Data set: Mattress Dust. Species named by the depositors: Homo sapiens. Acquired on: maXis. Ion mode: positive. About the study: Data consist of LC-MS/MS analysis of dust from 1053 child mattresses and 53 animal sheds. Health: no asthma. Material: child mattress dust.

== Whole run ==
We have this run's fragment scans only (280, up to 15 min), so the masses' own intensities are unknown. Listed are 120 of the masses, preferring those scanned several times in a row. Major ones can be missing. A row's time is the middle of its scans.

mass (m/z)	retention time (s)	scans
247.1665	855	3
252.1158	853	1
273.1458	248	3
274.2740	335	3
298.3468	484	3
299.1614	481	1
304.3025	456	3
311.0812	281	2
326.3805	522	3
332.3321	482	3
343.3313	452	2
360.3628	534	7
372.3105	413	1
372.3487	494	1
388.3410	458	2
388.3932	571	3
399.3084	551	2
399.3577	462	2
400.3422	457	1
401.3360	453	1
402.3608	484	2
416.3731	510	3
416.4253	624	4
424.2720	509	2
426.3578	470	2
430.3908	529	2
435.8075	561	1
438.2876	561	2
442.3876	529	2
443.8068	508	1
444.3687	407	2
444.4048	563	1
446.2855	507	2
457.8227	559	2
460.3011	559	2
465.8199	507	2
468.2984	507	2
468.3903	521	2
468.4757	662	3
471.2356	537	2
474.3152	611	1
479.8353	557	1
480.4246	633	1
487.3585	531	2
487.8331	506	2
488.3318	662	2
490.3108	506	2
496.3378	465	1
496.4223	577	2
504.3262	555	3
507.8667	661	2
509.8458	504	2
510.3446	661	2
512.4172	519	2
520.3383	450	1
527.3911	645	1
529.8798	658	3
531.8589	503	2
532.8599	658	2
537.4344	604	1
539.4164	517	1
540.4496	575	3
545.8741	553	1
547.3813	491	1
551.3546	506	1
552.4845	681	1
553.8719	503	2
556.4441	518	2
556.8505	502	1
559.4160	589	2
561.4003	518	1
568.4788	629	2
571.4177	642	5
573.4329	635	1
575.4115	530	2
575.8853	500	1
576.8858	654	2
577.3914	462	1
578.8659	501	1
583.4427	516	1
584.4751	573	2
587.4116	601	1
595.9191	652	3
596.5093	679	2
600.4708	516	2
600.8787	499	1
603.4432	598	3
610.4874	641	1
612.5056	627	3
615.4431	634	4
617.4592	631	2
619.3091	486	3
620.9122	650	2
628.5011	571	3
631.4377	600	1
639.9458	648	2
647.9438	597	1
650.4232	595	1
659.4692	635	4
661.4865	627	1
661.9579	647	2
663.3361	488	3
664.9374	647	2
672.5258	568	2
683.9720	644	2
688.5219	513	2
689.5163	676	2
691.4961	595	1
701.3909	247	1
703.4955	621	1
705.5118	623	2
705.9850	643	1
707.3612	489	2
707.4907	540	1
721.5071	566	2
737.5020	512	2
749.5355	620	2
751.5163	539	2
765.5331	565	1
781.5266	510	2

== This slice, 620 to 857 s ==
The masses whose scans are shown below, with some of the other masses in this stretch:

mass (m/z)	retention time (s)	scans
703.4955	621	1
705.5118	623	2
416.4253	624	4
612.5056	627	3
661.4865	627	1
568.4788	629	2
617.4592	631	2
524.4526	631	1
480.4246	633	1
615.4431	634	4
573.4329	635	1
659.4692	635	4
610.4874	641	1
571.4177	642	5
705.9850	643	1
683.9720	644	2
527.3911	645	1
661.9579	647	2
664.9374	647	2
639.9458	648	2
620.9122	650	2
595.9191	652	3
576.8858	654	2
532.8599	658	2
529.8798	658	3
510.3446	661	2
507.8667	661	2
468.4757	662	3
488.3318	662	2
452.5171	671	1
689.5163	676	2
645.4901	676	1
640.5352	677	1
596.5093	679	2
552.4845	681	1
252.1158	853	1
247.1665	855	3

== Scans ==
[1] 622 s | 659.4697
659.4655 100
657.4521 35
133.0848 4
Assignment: Tentative composition C34H68NaO10+. This ion alone may not settle the call.

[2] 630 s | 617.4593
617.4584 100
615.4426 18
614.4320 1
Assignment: Composition C32H66NaO9+; not identified further. This ion alone may not settle the call.

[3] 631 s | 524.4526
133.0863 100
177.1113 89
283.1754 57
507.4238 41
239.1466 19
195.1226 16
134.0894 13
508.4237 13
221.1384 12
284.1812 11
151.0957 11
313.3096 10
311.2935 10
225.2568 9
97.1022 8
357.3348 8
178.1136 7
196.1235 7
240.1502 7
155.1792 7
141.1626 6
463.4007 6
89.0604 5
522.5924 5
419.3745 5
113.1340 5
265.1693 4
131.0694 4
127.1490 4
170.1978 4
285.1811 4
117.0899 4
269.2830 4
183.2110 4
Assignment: [M+NH4]+ of C28H58O7; a weak lead is CCCCCCCCCCCCCCCCOCCOCCOCCOCCOCCOCCO or something close to it. Estimated probability 0.52.
Structure candidates for C28H58O7 [M+NH4]+, most likely first: 41% CCCCCCCCCCCCCCCCOCCOCCOCCOCCOCCOCCO; 59% something else
Annotated peaks: 508.4237: C27H58NO7+ (loss of CH4); 507.4238: C28H59O7+ (loss of NH3); 463.4007: C26H55O6+ (loss of C2H7NO); 419.3745: C24H51O5+ (loss of C4H11NO2); 283.1754: C12H27O7+; 239.1466: C10H23O6+; 225.2568: C16H33+; 195.1226: C8H19O5+; 155.1792: C11H23+; 151.0957: C6H15O4+; 141.1626: C10H21+; 131.0694: C6H11O3+; 113.1340: C8H17+; 97.1022: C7H13+

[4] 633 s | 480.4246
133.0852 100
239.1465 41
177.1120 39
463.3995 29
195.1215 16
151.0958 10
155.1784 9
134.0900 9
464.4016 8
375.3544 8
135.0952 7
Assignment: [M+NH4]+ of C26H54O6; a weak lead is 2-[2-[2-[2-(2-hexadecoxyethoxy)ethoxy]ethoxy]ethoxy]ethanol, CCCCCCCCCCCCCCCCOCCOCCOCCOCCOCCO or something close to it. Estimated probability 0.51. Likely class: Organooxygen compounds.
Annotated peaks: 463.3995: C26H55O6+ (loss of NH3); 239.1465: C10H23O6+; 195.1215: C8H19O5+; 155.1784: C11H23+; 151.0958: C6H15O4+

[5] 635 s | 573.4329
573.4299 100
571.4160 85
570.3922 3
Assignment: Tentative composition C30H62NaO8+. This scan alone may not settle the call.

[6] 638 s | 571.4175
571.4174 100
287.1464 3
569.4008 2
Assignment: [M+Na]+ of C30H60O8; a weak lead is CCCCCCCCCCCCCCCCCC(=O)OCCOCCOCCOCCOCCOCCO or something close to it. This ion alone may not settle the call. Estimated probability 0.61.

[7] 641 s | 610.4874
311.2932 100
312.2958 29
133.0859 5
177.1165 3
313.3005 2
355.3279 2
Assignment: [M+NH4]+ of C32H64O9; a weak lead is CCCCCCCCCCCCCCCCCC(=O)OCCOCCOCCOCCOCCOCCOCCO or something close to it. Estimated probability 0.58. Likely class: Fatty Acyls.
Annotated peaks: 311.2932: C20H39O2+

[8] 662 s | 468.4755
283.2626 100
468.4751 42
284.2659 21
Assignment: Ion C30H62NO2+, likely [M]+ of C30H62NO2; structure open. Estimated probability 0.83.
Structure candidates for C30H62NO2 [M]+, most likely first: 12% CCCCCCCCCCCCCCCC(=O)OCC[N+](C)(C)CCCCCCCCCC (in silico); 11% tributyl(2-hexadecanoyloxyethyl)azanium, CCCCCCCCCCCCCCCC(=O)OCC[N+](CCCC)(CCCC)CCCC; 77% something else
Annotated peaks: 468.4751: precursor; 283.2626: C18H35O2+ (loss of C12H27N)

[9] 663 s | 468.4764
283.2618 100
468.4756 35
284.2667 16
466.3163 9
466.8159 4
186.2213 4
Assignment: Tentative composition C30H62NO2+. This scan alone may not settle the call. Estimated probability 0.76.
Annotated peaks: 468.4756: precursor; 283.2618: C18H35O2+ (loss of C12H27N)

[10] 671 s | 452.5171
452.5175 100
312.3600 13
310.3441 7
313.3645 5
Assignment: Ion C31H66N+, likely [M]+ of C31H66N; structure open. Estimated probability 0.80.
Structure candidates for C31H66N [M]+, most likely first: 48% tris-decyl(methyl)azanium, CCCCCCCCCC[N+](C)(CCCCCCCCCC)CCCCCCCCCC; 3% methyl-tris(8-methylnonyl)azanium, CC(C)CCCCCCC[N+](C)(CCCCCCCC(C)C)CCCCCCCC(C)C; 49% something else
Annotated peaks: 452.5175: precursor; 312.3600: C21H46N+ (loss of C10H20); 310.3441: C21H44N+ (loss of C10H22)

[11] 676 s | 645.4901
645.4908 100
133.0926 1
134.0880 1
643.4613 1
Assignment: Tentative composition C34H70NaO9+. This ion alone may not settle the call.

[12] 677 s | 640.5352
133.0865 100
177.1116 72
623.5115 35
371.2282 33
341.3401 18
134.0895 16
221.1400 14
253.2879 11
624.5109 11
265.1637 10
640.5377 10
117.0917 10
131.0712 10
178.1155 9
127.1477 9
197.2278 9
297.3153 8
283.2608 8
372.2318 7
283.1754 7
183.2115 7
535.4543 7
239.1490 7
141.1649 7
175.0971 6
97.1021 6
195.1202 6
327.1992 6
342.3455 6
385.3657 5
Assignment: [M+NH4]+ of C34H70O9; a weak lead is CCCCCCCCCCCCCCCCCCOCCOCCOCCOCCOCCOCCOCCOCCO or something close to it. Estimated probability 0.52.
Annotated peaks: 640.5377: precursor; 624.5109: C33H70NO9+ (loss of CH4); 623.5115: C34H71O9+ (loss of NH3); 535.4543: C30H63O7+ (loss of C4H11NO2); 371.2282: C16H35O9+; 341.3401: C22H45O2+; 297.3153: C20H41O+; 283.2608: C18H35O2+; 283.1754: C12H27O7+; 265.1637: C12H25O6+; 253.2879: C18H37+; 239.1490: C10H23O6+; 197.2278: C14H29+; 195.1202: C8H19O5+; 183.2115: C13H27+; 175.0971: C8H15O4+; 141.1649: C10H21+; 131.0712: C6H11O3+; 127.1477: C9H19+; 117.0917: C6H13O2+; 97.1021: C7H13+

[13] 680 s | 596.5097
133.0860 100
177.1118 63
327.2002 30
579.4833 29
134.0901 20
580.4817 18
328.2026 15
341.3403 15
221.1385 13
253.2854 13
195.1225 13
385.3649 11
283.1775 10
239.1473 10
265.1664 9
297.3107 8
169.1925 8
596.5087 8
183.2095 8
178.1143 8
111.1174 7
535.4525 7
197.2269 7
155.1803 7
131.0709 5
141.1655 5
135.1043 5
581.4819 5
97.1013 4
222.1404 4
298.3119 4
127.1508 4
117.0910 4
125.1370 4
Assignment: [M+NH4]+ of C32H66O8; a weak lead is CCCCCCCCCCCCCCCCCCOCCOCCOCCOCCOCCOCCOCCO or something close to it. Estimated probability 0.52. Likely class: Organooxygen compounds.
Annotated peaks: 596.5087: precursor; 580.4817: C31H66NO8+ (loss of CH4); 579.4833: C32H67O8+ (loss of NH3); 535.4525: C30H63O7+ (loss of C2H7NO); 327.2002: C14H31O8+; 265.1664: C12H25O6+; 239.1473: C10H23O6+; 197.2269: C14H29+; 195.1225: C8H19O5+; 183.2095: C13H27+; 155.1803: C11H23+; 141.1655: C10H21+; 131.0709: C6H11O3+; 111.1174: C8H15+

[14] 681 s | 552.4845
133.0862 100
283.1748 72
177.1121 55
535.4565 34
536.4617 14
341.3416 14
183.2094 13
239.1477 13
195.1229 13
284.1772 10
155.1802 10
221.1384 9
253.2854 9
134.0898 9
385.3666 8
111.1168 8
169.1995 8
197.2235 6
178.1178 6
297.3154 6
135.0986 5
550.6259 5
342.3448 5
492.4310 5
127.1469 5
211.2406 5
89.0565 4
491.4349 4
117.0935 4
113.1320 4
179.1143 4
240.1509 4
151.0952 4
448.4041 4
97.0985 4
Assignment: [M+NH4]+ of C30H62O7; a weak lead is CCCCCCCCCCCCCCCCCCOCCOCCOCCOCCOCCOCCO or something close to it. Estimated probability 0.51.
Structure candidates for C30H62O7 [M+NH4]+, most likely first: 41% CCCCCCCCCCCCCCCCCCOCCOCCOCCOCCOCCOCCO; 59% something else
Annotated peaks: 535.4565: C30H63O7+ (loss of NH3); 492.4310: C27H58NO6+ (loss of C3H8O); 491.4349: C28H59O6+ (loss of C2H7NO); 448.4041: C25H54NO5+ (loss of C5H12O2); 297.3154: C20H41O+; 283.1748: C12H27O7+; 239.1477: C10H23O6+; 211.2406: C15H31+; 195.1229: C8H19O5+; 183.2094: C13H27+; 155.1802: C11H23+; 151.0952: C6H15O4+; 127.1469: C9H19+; 113.1320: C8H17+; 111.1168: C8H15+

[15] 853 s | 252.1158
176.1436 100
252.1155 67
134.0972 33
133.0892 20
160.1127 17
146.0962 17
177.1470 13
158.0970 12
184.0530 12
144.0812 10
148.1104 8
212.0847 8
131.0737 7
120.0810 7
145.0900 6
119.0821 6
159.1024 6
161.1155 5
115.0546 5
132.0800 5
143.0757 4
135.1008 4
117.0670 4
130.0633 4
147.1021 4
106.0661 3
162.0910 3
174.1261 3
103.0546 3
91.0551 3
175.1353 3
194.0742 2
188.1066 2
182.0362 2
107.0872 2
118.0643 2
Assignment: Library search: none. Formula candidates: C12H18N3OS+ 0.34. Mass differences fit C5H8 to 184.0530.

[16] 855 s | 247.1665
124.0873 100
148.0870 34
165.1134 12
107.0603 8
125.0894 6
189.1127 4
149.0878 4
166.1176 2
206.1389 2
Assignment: Tentative composition C12H19N6+. Estimated probability 0.74.
Annotated peaks: 189.1127: C10H13N4+ (loss of C2H6N2); 165.1134: C8H13N4+ (loss of C4H6N2); 148.0870: C8H10N3+ (loss of C4H9N3); 124.0873: C6H10N3+ (loss of C6H9N3); 107.0603: C6H7N2+ (loss of C6H12N4)

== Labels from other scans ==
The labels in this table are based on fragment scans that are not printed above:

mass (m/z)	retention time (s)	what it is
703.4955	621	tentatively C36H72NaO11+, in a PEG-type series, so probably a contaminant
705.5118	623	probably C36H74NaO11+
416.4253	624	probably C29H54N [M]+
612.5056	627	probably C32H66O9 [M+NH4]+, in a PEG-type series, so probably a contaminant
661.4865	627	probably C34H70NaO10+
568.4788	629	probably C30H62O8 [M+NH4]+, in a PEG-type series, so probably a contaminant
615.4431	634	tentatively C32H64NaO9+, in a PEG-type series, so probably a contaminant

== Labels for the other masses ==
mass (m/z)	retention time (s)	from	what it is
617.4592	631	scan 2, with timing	probably [M+Na]+ of the molecule that gives 612.5056 (C32H66O9), in a PEG-type series, so probably a contaminant
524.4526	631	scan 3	tentatively CCCCCCCCCCCCCCCCOCCOCCOCCOCCOCCOCCO or an isomer, C28H58O7 [M+NH4]+, usually a lab contaminant
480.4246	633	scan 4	tentatively 2-[2-[2-[2-(2-hexadecoxyethoxy)ethoxy]ethoxy]ethoxy]ethanol or an isomer, C26H54O6 [M+NH4]+, usually a lab contaminant
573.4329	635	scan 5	tentatively C30H62NaO8+
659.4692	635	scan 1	tentatively C34H68NaO10+, in a PEG-type series, so probably a contaminant
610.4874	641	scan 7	tentatively CCCCCCCCCCCCCCCCCC(=O)OCCOCCOCCOCCOCCOCCOCCO or an isomer, C32H64O9 [M+NH4]+, usually a lab contaminant
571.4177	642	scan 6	tentatively CCCCCCCCCCCCCCCCCC(=O)OCCOCCOCCOCCOCCOCCO or an isomer, C30H60O8 [M+Na]+, usually a lab contaminant
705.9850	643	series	likely a PEG-type polymer or detergent, one of a series with steps of C2H4O
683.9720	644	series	likely a PEG-type polymer or detergent, one of a series with steps of C2H4O
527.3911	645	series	likely a PEG-type polymer or detergent, one of a series with steps of C2H4O
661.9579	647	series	likely a PEG-type polymer or detergent, one of a series with steps of C2H4O
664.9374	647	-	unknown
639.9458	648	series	likely a PEG-type polymer or detergent, one of a series with steps of C2H4O
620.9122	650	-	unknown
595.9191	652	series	likely a PEG-type polymer or detergent, one of a series with steps of C2H4O
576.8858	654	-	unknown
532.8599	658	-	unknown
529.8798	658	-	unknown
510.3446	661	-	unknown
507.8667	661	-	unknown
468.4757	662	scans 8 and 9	probably C30H62NO2 [M]+
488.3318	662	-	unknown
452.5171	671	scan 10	probably C31H66N [M]+
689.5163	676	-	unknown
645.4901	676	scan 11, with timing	probably [M+Na]+ of the molecule that gives 640.5352 (tentatively CCCCCCCCCCCCCCCCCCOCCOCCOCCOCCOCCOCCOCCOCCO or an isomer), usually a lab contaminant
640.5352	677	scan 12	tentatively CCCCCCCCCCCCCCCCCCOCCOCCOCCOCCOCCOCCOCCOCCO or an isomer, C34H70O9 [M+NH4]+, usually a lab contaminant
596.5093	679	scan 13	tentatively CCCCCCCCCCCCCCCCCCOCCOCCOCCOCCOCCOCCOCCO or an isomer, C32H66O8 [M+NH4]+, usually a lab contaminant
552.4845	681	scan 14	tentatively CCCCCCCCCCCCCCCCCCOCCOCCOCCOCCOCCOCCO or an isomer, C30H62O7 [M+NH4]+, usually a lab contaminant
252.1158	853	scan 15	unknown
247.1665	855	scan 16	tentatively C12H19N6+

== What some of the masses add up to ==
- At 627 s, 2 masses probably come from one molecule, C32H66O9, in a PEG-type series, so probably a contaminant: 612.5056 [M+NH4]+ and 617.4592 [M+Na]+.
- At 677 s, 2 masses probably come from one molecule, tentatively CCCCCCCCCCCCCCCCCCOCCOCCOCCOCCOCCOCCOCCOCCO or an isomer (C34H70O9), usually a lab contaminant: 640.5352 [M+NH4]+ and 645.4901 [M+Na]+.